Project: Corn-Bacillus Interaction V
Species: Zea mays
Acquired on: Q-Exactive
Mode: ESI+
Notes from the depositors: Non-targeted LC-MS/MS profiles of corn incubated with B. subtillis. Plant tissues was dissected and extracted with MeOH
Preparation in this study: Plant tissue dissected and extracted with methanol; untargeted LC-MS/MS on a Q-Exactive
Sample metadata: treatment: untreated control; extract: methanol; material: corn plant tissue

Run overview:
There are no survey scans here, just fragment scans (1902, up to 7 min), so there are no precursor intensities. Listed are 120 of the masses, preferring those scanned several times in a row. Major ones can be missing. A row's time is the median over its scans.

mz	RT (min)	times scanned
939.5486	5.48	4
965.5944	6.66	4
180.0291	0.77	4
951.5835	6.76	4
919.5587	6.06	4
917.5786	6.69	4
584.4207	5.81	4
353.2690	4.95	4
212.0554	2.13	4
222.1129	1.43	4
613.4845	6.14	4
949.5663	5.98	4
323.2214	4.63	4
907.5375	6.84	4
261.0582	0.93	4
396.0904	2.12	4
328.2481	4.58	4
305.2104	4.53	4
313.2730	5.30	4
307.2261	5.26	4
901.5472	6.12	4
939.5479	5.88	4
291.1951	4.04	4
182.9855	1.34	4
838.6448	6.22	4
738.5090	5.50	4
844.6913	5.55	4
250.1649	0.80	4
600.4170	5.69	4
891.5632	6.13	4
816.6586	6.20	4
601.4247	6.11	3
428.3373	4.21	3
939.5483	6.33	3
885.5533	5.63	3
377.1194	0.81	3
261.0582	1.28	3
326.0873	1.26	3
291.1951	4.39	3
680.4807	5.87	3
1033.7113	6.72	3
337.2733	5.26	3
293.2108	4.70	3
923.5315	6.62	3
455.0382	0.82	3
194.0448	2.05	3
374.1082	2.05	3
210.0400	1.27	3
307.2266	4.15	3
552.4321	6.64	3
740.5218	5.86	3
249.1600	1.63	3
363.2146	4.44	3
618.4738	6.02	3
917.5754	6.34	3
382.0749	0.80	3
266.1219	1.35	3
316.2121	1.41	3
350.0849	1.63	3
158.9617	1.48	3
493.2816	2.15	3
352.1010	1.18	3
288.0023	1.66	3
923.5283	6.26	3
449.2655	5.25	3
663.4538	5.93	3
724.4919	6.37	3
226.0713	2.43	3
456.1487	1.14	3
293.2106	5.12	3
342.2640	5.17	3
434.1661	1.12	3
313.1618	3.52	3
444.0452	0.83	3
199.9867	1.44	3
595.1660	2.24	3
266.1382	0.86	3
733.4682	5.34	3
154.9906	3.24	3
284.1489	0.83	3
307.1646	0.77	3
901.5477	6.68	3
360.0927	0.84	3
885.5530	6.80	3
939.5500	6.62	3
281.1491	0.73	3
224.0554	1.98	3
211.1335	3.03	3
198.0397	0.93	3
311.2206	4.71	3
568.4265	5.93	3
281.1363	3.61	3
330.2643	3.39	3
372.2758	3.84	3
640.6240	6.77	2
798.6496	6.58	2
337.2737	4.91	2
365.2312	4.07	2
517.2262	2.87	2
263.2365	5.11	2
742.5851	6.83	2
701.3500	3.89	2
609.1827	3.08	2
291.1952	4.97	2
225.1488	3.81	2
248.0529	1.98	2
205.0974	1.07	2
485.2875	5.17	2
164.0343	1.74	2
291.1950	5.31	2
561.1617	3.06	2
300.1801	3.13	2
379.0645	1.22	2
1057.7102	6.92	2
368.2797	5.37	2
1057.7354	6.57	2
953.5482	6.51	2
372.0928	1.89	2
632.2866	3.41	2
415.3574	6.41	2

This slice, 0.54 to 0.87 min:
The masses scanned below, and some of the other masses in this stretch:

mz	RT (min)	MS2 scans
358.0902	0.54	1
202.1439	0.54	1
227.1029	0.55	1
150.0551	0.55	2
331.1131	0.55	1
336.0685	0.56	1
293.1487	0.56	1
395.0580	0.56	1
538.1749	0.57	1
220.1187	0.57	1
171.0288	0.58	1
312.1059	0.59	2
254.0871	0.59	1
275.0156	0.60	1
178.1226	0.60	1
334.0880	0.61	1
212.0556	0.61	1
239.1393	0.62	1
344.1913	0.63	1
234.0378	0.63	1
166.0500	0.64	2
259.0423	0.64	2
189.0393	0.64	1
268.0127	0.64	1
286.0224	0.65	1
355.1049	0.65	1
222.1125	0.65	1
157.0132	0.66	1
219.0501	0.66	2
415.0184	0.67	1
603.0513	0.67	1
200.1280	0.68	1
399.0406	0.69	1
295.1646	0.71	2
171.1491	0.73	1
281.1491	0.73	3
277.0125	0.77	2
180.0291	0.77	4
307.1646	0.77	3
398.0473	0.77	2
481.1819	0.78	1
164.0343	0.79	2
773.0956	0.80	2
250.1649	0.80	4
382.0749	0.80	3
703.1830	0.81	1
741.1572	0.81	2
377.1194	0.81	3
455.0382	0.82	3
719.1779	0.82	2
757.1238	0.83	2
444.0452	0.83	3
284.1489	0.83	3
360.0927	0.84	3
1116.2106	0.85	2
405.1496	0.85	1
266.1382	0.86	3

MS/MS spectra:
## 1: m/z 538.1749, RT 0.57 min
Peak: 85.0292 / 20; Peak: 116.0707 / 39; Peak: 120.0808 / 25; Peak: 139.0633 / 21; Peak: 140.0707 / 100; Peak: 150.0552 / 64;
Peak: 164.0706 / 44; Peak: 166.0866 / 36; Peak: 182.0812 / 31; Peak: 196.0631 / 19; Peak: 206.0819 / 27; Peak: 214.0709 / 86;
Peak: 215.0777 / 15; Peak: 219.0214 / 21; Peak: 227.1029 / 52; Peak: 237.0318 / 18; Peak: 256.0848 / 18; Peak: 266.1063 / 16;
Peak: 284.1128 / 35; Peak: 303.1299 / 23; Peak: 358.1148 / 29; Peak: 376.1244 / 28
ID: Likely formula C21H31NO15 ([M+H]+, ion C21H32NO15+). Estimated probability 0.90.
Peak formulas, by exact mass:
376.1244 C15H22NO10+
358.1148 C15H20NO9+
303.1299 C10H23O10+
284.1128 C13H18NO6+
215.0777 C9H13NO5+•
214.0709 C9H12NO5+
206.0819 C11H12NO3+
182.0812 C9H12NO3+
166.0866 C9H12NO2+
164.0706 C9H10NO2+
150.0552 C8H8NO2+
140.0707 C7H10NO2+
139.0633 C7H9NO2+•
120.0808 C8H10N+
116.0707 C5H10NO2+
85.0292 C4H5O2+

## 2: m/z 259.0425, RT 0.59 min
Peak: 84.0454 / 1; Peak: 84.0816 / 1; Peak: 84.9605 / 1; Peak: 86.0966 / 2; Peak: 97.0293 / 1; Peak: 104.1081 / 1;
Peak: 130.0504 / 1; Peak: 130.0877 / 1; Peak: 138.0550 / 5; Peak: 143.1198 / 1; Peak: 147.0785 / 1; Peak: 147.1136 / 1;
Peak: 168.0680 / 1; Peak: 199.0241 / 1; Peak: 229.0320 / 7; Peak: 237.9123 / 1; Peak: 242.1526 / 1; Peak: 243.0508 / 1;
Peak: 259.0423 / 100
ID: Mass differences fit CH2O to 229.0320. By mass alone: 97.0293 C5H5O2+.

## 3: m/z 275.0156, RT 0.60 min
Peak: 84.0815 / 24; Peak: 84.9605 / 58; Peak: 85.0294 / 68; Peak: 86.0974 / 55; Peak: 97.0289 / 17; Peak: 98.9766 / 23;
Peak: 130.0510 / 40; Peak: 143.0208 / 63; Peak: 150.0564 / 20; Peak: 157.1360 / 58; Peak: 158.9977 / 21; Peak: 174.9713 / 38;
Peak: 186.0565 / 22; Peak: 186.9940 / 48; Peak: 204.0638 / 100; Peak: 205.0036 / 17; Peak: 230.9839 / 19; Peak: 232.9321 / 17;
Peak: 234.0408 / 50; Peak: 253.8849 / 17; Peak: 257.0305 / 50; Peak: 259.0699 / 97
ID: By mass alone: 97.0289 C5H5O2+.

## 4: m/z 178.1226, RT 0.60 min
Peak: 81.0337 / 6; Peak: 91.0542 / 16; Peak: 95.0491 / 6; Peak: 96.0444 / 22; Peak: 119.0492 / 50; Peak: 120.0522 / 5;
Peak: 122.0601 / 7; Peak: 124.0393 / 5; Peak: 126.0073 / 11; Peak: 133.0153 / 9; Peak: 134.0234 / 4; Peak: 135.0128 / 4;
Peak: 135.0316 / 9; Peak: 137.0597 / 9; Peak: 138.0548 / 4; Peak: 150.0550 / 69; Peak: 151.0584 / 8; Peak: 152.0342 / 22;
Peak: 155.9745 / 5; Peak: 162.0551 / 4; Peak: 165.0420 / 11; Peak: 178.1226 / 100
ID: Composition C11H16NO+; not identified further.

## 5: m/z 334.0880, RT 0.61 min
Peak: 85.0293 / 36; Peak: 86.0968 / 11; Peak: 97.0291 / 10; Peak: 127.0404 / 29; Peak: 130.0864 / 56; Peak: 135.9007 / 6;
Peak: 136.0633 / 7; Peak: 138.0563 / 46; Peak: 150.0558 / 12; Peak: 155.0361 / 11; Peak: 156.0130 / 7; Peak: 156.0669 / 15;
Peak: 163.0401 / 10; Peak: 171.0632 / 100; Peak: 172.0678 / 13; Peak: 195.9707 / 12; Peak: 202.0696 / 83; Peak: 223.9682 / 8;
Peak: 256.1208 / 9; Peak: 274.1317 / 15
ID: By mass alone: 97.0291 C5H5O2+, 86.0968 C5H12N+, 85.0293 C4H5O2+.

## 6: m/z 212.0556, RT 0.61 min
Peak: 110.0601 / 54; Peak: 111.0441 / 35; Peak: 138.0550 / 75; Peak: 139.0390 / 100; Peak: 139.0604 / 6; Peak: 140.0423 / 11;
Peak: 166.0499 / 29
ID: Likely DIMBOA, COc1ccc2c(c1)OC(O)C(=O)N2O (C9H9NO5, [M+H]+). Estimated probability 0.74.
Candidates for C9H9NO5 [M+H]+, with the chance of each:
DIMBOA, COc1ccc2c(c1)OC(O)C(=O)N2O: 74%
2,5-dihydroxy-7-methoxy-4H-1,4-benzoxazin-3-one, COc1cc(O)c2c(c1)OC(O)C(=O)N2: 3%
none of these: 23%
Peak formulas, by exact mass:
166.0499 C8H8NO3+ (loss of CH2O2)
139.0390 C7H7O3+ (loss of C2H3NO2)
138.0550 C7H8NO2+ (loss of C2H2O3)
111.0441 C6H7O2+
110.0601 C6H8NO+

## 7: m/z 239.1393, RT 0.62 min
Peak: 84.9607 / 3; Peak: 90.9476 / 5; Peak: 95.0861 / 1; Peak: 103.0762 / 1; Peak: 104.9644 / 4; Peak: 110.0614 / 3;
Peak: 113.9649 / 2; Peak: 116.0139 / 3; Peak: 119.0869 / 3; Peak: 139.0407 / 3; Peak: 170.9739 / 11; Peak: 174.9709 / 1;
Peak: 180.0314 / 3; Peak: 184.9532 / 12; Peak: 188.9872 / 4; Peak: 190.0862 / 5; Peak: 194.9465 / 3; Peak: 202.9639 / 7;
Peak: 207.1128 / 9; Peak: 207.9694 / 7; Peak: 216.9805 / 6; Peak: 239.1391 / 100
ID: Best ion formula, uncertain: C12H19N2O3+. Another ion of the same compound would help confirm this.

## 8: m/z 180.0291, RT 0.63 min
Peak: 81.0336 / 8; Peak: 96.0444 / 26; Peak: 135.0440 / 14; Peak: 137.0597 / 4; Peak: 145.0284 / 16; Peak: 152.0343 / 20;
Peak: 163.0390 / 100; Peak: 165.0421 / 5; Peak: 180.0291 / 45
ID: Composition C8H6NO4+; not identified further. A better scan would help confirm this. Much of the strong signal is not assigned to this ion.

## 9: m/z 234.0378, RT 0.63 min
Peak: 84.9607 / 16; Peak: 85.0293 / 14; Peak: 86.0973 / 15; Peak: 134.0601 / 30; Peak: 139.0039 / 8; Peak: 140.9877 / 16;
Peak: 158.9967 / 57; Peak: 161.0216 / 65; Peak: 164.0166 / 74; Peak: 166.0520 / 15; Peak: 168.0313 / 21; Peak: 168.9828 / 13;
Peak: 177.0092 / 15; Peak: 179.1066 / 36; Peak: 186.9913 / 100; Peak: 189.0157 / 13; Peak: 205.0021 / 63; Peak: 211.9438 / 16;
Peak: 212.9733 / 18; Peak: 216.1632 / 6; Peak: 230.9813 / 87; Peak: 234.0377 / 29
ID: Elutes with scan 6, and the two masses fit one molecule, C9H9NO5, as [M+H]+ there and [M+Na]+ here. That would make the ion C9H9NNaO5+.

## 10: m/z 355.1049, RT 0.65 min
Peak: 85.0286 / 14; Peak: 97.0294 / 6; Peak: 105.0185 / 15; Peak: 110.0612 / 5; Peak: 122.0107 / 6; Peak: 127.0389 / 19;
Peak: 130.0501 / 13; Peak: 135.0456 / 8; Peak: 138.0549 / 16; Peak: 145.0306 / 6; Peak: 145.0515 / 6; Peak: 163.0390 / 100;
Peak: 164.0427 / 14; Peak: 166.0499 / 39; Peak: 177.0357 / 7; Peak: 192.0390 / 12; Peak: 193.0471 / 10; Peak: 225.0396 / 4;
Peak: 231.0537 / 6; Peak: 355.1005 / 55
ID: Composition C16H19O9+; not identified further. Estimated probability 0.93.
Peak formulas, by exact mass:
355.1005 C16H19O9+ (precursor)
225.0396 C10H9O6+
163.0390 C9H7O3+
127.0389 C6H7O3+
105.0185 C3H5O4+
97.0294 C5H5O2+
85.0286 C4H5O2+

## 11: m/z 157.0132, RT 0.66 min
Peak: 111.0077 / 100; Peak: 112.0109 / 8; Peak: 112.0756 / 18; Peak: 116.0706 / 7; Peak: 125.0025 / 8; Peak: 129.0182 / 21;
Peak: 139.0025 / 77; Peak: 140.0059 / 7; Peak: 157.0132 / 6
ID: Composition C6H5O5+; not identified further. A better scan would help confirm this. Estimated probability 0.98.
Peak formulas, by exact mass:
157.0132 C6H5O5+ (precursor)
129.0182 C5H5O4+ (loss of CO)
111.0077 C5H3O3+ (loss of CH2O2)

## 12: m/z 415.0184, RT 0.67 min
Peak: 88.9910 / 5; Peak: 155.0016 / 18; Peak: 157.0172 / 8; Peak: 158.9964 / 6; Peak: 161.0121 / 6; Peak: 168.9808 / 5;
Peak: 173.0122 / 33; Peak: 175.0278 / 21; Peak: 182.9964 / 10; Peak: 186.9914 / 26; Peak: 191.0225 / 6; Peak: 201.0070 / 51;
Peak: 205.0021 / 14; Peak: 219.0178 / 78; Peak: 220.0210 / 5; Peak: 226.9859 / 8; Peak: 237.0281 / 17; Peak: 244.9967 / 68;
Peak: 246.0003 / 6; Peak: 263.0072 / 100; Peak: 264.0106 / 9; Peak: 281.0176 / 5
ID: Likely metal adduct ion. Estimated probability 0.69.

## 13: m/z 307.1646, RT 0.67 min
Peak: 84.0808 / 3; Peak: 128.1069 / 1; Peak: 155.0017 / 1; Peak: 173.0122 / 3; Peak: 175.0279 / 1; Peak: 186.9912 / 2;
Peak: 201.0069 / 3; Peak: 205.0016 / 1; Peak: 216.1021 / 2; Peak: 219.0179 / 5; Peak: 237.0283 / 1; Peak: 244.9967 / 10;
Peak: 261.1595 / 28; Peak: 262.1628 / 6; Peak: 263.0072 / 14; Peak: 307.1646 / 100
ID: Reads as calcium adduct ion (CaC10H27N4O4+). Estimated probability 0.60.

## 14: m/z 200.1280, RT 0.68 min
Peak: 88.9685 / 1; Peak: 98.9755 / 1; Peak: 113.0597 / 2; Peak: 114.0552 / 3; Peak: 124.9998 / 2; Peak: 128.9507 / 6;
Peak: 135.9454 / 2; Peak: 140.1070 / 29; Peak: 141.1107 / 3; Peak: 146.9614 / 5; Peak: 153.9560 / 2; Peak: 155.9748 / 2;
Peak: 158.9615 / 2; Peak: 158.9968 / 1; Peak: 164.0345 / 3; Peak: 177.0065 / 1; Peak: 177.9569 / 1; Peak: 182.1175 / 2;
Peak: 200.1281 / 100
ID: Likely formula C10H17NO3 ([M+H]+, ion C10H18NO3+). Estimated probability 0.82.
Peak formulas, by exact mass:
200.1281 C10H18NO3+ (precursor)
182.1175 C10H16NO2+ (loss of H2O)
140.1070 C8H14NO+ (loss of C2H4O2)
114.0552 C5H8NO2+ (loss of C5H10O)
113.0597 C6H9O2+ (loss of C4H9NO)

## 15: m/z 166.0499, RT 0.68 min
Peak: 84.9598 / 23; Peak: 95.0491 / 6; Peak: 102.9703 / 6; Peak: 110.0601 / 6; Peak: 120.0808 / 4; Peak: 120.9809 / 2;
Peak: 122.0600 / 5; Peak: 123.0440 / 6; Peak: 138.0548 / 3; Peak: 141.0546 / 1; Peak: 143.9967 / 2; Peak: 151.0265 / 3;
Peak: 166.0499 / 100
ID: Reads as calcium adduct ion (CaC2H12N3O3+). Estimated probability 0.59.

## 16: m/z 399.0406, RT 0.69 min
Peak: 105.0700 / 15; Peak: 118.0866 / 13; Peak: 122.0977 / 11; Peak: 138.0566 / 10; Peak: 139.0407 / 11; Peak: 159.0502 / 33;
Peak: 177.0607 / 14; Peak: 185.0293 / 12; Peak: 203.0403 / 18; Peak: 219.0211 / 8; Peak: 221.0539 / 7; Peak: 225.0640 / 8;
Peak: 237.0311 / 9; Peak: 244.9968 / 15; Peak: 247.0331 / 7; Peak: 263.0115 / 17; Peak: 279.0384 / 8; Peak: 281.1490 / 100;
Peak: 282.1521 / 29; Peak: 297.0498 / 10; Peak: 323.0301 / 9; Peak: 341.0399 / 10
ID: By mass alone: 118.0866 C5H12NO2+, 105.0700 C8H9+.

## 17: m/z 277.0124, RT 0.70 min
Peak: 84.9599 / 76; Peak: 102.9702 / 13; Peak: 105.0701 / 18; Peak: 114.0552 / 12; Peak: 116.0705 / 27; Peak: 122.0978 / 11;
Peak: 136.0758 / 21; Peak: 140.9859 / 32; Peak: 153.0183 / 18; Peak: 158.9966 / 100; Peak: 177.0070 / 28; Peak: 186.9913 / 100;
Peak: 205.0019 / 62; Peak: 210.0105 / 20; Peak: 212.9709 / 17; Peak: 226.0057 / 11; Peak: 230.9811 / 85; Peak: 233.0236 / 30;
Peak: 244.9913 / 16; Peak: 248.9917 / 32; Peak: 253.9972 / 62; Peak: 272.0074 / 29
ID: Mass differences fit CO2 to 233.0236. By mass alone: 114.0552 C5H8NO2+.

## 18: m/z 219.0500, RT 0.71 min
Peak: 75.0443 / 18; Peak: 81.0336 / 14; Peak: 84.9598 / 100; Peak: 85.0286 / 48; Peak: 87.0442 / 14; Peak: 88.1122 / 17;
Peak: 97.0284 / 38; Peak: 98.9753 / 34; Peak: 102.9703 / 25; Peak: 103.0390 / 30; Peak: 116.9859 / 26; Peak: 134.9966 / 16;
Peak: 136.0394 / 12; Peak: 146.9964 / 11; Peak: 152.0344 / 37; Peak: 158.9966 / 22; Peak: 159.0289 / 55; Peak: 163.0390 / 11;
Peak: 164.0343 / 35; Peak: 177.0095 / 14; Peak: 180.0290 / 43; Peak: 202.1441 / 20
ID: Likely formula C8H10O7 ([M+H]+, ion C8H11O7+). Much of the strong signal is not assigned to this ion.

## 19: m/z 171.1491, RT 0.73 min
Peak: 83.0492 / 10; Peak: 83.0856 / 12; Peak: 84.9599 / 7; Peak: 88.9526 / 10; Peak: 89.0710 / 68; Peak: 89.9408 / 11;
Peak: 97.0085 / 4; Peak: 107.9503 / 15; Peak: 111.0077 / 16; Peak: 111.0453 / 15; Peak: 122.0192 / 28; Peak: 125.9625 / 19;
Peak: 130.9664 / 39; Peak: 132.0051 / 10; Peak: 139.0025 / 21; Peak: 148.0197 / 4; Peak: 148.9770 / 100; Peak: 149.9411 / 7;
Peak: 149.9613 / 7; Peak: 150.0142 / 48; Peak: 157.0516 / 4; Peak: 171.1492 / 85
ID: Best ion formula, uncertain: C9H19N2O+. The call may need more than this one scan. Much of the strong signal is not assigned to this ion.

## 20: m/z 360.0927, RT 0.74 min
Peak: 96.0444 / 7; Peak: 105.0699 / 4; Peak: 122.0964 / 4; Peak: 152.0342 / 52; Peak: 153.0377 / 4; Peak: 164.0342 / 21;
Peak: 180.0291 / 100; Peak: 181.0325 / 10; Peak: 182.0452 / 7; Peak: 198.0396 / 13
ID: Tentatively TRIBOA-glucoside, O=C1C(OC2OC(CO)C(O)C(O)C2O)Oc2cc(O)ccc2N1O or a related isomer (C14H17NO10, [M+H]+). Estimated probability 0.54.
Peak formulas, by exact mass:
198.0396 C8H8NO5+
182.0452 C8H8NO4+
180.0291 C8H6NO4+
164.0342 C8H6NO3+
152.0342 C7H6NO3+
122.0964 C8H12N+
105.0699 C8H9+
96.0444 C5H6NO+

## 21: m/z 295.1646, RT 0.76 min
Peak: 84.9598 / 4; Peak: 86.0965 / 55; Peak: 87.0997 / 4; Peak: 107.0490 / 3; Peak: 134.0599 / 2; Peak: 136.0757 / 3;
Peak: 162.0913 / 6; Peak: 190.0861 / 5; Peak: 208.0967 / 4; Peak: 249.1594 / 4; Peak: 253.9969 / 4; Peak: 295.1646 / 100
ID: Best ion formula, uncertain: C15H23N2O4+. Estimated probability 0.64. Class: Carboxylic acids and derivatives.
Candidates for C15H22N2O4 [M+H]+, with the chance of each:
H-Leu-Tyr-OH, CC(C)CC(N)C(=O)NC(Cc1ccc(O)cc1)C(=O)O: 15%
Ile-Tyr, CCC(C)C(N)C(=O)NC(Cc1ccc(O)cc1)C(=O)O: 5%
none of these: 80%
Peak formulas, by exact mass:
295.1646 C15H23N2O4+ (precursor)
249.1594 C14H21N2O2+ (loss of CH2O2)
208.0967 C11H14NO3+ (loss of C4H9NO)
190.0861 C11H12NO2+
162.0913 C10H12NO+
136.0757 C8H10NO+
134.0599 C8H8NO+
107.0490 C7H7O+
86.0965 C5H12N+

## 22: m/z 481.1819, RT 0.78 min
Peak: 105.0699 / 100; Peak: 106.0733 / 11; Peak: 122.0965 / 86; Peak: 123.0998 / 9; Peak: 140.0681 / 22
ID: By mass alone: 122.0965 C8H12N+, 105.0699 C8H9+.

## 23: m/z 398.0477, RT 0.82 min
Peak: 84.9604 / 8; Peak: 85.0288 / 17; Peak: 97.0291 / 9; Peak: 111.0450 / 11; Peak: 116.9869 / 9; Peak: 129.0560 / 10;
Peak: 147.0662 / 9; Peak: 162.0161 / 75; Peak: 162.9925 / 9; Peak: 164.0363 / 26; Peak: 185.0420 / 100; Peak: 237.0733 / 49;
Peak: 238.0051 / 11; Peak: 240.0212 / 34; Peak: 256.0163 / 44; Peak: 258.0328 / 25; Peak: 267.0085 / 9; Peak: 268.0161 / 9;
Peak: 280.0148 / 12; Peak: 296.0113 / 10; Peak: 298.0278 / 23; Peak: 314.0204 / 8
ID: Comes out with scan 20, and the two masses fit one molecule, C14H17NO10, as [M+H]+ there and [M+K]+ here. So this ion is probably C14H17KNO10+.

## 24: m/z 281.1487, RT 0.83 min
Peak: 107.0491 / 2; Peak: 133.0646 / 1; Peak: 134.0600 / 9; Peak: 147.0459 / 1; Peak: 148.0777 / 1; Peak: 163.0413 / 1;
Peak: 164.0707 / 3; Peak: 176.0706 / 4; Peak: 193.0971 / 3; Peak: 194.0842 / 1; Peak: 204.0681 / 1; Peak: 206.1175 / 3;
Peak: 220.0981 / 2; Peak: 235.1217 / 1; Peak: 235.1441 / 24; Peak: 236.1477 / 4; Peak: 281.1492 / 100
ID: Best ion formula, uncertain: C14H21N2O4+. Estimated probability 0.90. Class: Carboxylic acids and derivatives.
Candidates for C14H20N2O4 [M+H]+, with the chance of each:
CCC(C)C(N=Cc1c(CO)cnc(C)c1O)C(=O)O: 17%
Val-Tyr, CC(C)C(N)C(=O)NC(Cc1ccc(O)cc1)C(=O)O: 3%
none of these: 80%
Peak formulas, by exact mass:
281.1492 C14H21N2O4+ (precursor)
235.1441 C13H19N2O2+ (loss of CH2O2)
220.0981 C12H14NO3+ (loss of C2H7NO)
206.1175 C12H16NO2+ (loss of C2H5NO2)
193.0971 C10H13N2O2+ (loss of C4H8O2)
176.0706 C10H10NO2+
164.0707 C9H10NO2+
134.0600 C8H8NO+
133.0646 C9H9O+
107.0491 C7H7O+

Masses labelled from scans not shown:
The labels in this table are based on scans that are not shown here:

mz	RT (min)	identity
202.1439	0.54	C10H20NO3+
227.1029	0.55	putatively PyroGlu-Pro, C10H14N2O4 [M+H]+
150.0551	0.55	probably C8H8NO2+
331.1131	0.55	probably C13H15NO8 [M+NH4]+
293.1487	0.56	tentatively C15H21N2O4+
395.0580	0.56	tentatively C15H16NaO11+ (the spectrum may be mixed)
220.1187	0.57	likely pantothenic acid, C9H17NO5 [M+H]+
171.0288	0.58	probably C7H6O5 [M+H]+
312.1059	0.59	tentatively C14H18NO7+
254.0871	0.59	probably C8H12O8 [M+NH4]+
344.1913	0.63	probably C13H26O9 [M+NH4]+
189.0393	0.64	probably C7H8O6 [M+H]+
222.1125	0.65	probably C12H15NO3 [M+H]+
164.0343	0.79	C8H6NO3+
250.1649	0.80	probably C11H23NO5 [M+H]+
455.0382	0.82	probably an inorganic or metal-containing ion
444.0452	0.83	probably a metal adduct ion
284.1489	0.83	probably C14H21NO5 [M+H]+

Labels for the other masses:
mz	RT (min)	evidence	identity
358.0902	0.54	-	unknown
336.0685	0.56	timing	probably [M+Na]+ of the molecule that gives 331.1131 (C13H15NO8)
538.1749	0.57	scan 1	probably C21H31NO15 [M+H]+
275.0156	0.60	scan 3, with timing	probably [M+K]+ of the molecule that gives 254.0871 (C8H12O8)
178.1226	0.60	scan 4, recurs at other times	probably C11H16NO+ (perhaps background, or a peak's tail)
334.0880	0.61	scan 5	unknown
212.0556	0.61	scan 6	likely DIMBOA, C9H9NO5 [M+H]+
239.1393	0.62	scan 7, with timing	probably [M+NH4]+ of the molecule that gives 222.1125 (C12H15NO3)
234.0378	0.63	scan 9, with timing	probably [M+Na]+ of the molecule that gives 212.0556 (likely DIMBOA)
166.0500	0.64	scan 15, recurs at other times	probably a calcium adduct ion (perhaps background, or a peak's tail)
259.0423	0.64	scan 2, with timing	probably [M+Na]+ of the molecule that gives 254.0871 (C8H12O8)
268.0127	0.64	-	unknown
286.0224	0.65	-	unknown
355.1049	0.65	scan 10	C16H19O9+
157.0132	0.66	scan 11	probably C6H5O5+
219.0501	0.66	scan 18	probably C8H10O7 [M+H]+ (the spectrum may be mixed)
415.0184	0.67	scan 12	probably a metal adduct ion
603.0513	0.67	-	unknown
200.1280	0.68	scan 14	probably C10H17NO3 [M+H]+
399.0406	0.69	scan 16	unknown
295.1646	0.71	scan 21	tentatively C15H23N2O4+
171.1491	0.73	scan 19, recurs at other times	tentatively C9H19N2O+ (the spectrum may be mixed) (perhaps background, or a peak's tail)
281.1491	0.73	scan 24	tentatively C14H21N2O4+
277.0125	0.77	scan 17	unknown
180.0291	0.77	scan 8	probably C8H6NO4+ (the spectrum may be mixed)
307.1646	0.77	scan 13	probably a calcium adduct ion
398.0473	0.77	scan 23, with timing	probably [M+K]+ of the molecule that gives 360.0927 (tentatively TRIBOA-glucoside or an isomer)
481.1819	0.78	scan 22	unknown
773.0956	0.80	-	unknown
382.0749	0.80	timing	probably [M+Na]+ of the molecule that gives 360.0927 (tentatively TRIBOA-glucoside or an isomer)
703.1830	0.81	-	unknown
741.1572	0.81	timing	probably [2M+Na]+ of the molecule that gives 360.0927 (tentatively TRIBOA-glucoside or an isomer)
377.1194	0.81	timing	probably [M+NH4]+ of the molecule that gives 360.0927 (tentatively TRIBOA-glucoside or an isomer)
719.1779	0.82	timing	probably [2M+H]+ of the molecule that gives 360.0927 (tentatively TRIBOA-glucoside or an isomer)
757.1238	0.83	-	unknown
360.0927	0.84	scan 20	tentatively TRIBOA-glucoside or an isomer, C14H17NO10 [M+H]+
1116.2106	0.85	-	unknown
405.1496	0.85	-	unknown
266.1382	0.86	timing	probably [M+H-H2O]+ of the molecule that gives 284.1489 (C14H21NO5)

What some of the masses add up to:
- At 0.55 min, 2 masses probably come from one molecule, C13H15NO8: 331.1131 [M+NH4]+ and 336.0685 [M+Na]+.
- At 0.59 min, 3 masses probably come from one molecule, C8H12O8: 254.0871 [M+NH4]+, 259.0423 [M+Na]+ and 275.0156 [M+K]+.
- At 0.61 min, 2 masses probably come from one molecule, likely DIMBOA (C9H9NO5): 212.0556 [M+H]+ and 234.0378 [M+Na]+.
- At 0.65 min, 2 masses probably come from one molecule, C12H15NO3: 222.1125 [M+H]+ and 239.1393 [M+NH4]+.
- At 0.83 min, 2 masses probably come from one molecule, C14H21NO5: 284.1489 [M+H]+ and 266.1382 [M+H-H2O]+.
- At 0.84 min, 6 masses probably come from one molecule, tentatively TRIBOA-glucoside or an isomer (C14H17NO10): 360.0927 [M+H]+, 382.0749 [M+Na]+, 377.1194 [M+NH4]+, 398.0473 [M+K]+, 719.1779 [2M+H]+ and 741.1572 [2M+Na]+.